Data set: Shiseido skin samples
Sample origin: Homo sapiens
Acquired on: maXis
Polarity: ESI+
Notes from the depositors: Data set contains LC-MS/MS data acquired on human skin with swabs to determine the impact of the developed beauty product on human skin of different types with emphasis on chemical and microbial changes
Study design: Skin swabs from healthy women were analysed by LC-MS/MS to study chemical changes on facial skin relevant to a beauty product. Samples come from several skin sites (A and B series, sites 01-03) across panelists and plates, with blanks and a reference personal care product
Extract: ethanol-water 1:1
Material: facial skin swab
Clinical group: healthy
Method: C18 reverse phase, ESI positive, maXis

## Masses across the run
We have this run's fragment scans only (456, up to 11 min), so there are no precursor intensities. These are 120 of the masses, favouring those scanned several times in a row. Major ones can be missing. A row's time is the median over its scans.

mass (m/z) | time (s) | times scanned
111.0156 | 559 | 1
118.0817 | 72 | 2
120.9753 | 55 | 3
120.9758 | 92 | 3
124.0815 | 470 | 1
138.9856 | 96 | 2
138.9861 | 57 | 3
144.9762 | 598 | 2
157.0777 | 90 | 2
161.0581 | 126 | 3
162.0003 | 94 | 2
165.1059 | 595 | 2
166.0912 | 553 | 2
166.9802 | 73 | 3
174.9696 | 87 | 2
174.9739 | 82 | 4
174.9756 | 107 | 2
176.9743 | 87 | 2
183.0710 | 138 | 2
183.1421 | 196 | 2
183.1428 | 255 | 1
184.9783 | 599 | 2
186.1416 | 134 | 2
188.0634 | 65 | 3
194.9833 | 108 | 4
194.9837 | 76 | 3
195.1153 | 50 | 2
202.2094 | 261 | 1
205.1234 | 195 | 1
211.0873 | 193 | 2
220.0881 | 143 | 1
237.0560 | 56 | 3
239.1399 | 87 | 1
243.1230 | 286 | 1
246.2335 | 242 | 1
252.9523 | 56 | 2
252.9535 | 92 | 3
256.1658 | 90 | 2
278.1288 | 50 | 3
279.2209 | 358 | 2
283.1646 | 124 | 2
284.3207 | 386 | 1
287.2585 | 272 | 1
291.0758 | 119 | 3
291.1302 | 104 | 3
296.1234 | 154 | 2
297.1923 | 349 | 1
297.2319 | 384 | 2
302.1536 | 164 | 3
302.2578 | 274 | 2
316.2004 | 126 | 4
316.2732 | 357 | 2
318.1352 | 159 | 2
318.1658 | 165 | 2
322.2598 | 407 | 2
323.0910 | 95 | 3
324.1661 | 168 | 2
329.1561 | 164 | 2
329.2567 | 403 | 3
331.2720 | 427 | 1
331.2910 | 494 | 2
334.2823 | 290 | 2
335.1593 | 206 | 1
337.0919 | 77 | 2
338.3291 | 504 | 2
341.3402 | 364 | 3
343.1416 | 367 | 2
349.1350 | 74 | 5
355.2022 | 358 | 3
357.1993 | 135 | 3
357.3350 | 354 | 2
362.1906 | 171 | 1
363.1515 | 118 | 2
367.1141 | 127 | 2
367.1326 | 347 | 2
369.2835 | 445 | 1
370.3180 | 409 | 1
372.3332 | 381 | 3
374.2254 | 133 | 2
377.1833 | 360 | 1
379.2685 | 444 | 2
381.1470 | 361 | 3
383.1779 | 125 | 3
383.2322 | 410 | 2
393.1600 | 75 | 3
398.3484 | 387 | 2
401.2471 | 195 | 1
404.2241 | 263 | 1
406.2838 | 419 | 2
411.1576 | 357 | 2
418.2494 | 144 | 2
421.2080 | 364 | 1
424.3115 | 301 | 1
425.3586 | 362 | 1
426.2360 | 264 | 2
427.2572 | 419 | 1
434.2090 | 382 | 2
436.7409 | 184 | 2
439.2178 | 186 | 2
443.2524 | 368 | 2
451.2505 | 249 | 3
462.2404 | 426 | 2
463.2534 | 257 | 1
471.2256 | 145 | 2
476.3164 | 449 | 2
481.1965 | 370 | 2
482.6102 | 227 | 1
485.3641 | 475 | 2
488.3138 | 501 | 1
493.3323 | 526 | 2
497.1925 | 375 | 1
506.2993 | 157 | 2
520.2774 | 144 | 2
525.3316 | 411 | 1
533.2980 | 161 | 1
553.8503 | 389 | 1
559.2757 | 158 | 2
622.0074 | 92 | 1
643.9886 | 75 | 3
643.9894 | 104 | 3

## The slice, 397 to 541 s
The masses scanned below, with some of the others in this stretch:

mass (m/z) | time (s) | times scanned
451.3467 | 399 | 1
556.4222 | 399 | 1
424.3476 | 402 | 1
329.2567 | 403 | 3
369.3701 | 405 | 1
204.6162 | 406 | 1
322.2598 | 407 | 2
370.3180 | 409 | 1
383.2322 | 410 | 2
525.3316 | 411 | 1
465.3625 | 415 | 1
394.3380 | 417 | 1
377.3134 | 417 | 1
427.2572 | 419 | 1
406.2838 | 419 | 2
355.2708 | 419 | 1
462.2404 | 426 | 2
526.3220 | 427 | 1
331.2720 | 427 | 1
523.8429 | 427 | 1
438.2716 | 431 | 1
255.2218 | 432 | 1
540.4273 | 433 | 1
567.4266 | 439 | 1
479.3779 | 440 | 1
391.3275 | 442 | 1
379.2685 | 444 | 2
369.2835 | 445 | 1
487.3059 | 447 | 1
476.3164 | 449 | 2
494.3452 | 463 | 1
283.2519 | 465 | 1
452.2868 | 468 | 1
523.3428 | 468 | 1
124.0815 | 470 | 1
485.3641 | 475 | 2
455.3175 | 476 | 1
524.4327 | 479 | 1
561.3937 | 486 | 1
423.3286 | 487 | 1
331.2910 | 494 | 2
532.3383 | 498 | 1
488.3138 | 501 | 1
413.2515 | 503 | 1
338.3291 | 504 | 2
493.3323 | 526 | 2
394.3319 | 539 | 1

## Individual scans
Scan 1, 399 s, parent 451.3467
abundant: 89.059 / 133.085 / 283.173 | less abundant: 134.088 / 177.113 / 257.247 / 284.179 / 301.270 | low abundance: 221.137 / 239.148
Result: Fragments with one fitting formula: 89.059 C4H9O2+. Possible markers: 89.059 (polyethylene glycol unit).

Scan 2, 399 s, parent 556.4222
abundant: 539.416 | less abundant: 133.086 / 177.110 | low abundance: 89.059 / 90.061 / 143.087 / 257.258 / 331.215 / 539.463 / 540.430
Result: Tentative composition C31H58NO7+. Estimated probability 0.57.
Peaks: 143.087 C11H11+; 331.215 C17H31O6+

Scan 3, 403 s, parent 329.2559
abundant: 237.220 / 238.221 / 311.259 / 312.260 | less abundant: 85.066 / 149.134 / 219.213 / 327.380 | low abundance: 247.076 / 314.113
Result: Fragments with one fitting formula: 149.134 C11H17+.

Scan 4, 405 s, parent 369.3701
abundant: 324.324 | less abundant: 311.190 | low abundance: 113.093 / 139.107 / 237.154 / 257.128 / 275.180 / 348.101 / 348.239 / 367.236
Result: Tentative composition C24H49O2+. Another ion of the same compound would help confirm this.

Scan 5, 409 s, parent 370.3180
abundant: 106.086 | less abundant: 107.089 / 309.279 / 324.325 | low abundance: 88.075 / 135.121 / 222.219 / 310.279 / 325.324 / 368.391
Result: Fragments with one fitting formula: 106.086 C4H12NO2+, 88.075 C4H10NO+.

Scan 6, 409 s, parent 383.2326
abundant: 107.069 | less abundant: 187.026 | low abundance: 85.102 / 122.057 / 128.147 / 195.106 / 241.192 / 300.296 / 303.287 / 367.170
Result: Tentative formulas, best first: C23H31N2O3+ 0.23. Fragments with one fitting formula: 107.069 C4H11O3+, 85.102 C6H13+.

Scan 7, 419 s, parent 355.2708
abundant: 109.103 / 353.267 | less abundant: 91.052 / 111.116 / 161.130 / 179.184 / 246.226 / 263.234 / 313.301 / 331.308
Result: Fragments with one fitting formula: 111.116 C8H15+, 109.103 C8H13+.

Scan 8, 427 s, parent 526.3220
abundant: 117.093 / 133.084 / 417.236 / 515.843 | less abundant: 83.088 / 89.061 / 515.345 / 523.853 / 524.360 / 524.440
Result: Fragments with one fitting formula: 89.061 C4H9O2+, 83.088 C6H11+. Possible markers: 89.061 (polyethylene glycol unit).

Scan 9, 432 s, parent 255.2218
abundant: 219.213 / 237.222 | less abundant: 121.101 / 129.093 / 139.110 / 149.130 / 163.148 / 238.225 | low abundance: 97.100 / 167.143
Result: No confident match or formula.

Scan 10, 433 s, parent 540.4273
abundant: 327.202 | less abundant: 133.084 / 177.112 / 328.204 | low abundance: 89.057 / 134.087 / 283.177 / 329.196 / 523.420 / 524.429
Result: Tentative composition C31H58NO6+. The call may need more than this one scan. Estimated probability 0.61.
Peaks: 329.196 C17H29O6+

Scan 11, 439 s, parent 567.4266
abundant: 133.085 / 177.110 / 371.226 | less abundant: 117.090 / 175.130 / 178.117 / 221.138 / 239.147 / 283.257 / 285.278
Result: No confident match or formula.

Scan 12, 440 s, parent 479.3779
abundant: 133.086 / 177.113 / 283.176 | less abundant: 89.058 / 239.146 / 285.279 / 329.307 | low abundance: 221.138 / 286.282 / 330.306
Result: Fragments with one fitting formula: 89.058 C4H9O2+. Possible markers: 89.058 (polyethylene glycol unit).

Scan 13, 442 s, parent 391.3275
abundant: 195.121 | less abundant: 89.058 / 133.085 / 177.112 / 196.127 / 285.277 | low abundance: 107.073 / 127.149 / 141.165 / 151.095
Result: Fragments with one fitting formula: 141.165 C10H21+, 127.149 C9H19+, 89.058 C4H9O2+. Possible markers: 89.058 (polyethylene glycol unit).

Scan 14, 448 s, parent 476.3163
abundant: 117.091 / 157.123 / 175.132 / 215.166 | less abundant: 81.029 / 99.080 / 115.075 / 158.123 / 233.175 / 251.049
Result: Tentative formulas, best first: C24H47NO6P+ 0.25.

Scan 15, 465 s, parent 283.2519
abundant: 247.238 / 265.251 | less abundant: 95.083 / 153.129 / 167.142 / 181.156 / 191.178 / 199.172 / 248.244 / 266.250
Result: Not annotated.

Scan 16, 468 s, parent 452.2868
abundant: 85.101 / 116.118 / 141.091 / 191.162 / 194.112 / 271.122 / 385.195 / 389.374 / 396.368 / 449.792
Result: Fragments with one fitting formula: 116.118 C5H14N3+, 85.101 C6H13+.

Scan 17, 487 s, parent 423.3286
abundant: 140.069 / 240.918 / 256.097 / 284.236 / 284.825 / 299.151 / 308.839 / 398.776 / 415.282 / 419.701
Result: Tentative composition C27H44NaO2+. Another ion of the same compound would help confirm this.

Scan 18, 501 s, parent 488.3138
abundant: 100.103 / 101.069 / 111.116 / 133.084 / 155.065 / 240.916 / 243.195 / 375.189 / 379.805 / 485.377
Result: Fragments with one fitting formula: 111.116 C8H15+, 101.069 C4H9N2O+.

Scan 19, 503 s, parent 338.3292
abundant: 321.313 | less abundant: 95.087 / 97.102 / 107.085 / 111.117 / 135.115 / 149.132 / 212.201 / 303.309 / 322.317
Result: Fragments with one fitting formula: 111.117 C8H15+, 97.102 C7H13+, 95.087 C7H11+.

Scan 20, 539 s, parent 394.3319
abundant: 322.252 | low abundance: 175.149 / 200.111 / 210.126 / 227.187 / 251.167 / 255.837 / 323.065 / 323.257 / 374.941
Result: Tentative composition C24H44NO3+. Estimated probability 0.66.
Candidates for C24H40O3 [M+NH4]+, with the chance of each: Lithocholic acid, CC(CCC(=O)O)C1CCC2C3CCC4CC(O)CCC4(C)C3CCC12C: 0.18; not listed: 0.82
Peaks: 175.149 C13H19+; 251.167 C15H23O3+

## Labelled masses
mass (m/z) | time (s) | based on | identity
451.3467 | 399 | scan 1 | unknown
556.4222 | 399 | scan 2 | tentatively C31H58NO7+
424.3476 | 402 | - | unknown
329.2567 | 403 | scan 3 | unknown
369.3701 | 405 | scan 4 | tentatively C24H49O2+
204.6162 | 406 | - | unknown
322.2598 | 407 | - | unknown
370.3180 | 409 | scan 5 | unknown
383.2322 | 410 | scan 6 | unknown
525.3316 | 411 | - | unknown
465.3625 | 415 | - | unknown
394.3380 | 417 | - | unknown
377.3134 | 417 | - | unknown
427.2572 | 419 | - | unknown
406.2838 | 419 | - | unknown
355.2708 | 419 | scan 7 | unknown
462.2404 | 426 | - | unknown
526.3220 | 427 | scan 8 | unknown
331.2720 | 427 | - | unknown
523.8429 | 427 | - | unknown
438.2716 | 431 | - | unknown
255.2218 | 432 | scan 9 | unknown
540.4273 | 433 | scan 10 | tentatively C31H58NO6+
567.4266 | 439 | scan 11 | unknown
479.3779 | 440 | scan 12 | unknown
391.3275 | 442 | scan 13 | unknown
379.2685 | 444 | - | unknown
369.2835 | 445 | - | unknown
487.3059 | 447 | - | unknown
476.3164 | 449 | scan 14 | unknown
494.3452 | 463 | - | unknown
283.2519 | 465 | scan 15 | unknown
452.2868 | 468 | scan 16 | unknown
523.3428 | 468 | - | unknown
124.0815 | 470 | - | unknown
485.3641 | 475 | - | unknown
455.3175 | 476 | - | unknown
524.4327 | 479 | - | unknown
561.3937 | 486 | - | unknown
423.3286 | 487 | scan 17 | tentatively C27H44NaO2+
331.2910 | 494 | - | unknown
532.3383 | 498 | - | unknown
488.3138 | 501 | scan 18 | unknown
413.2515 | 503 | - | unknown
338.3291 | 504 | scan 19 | unknown
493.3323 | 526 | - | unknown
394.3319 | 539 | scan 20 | tentatively C24H44NO3+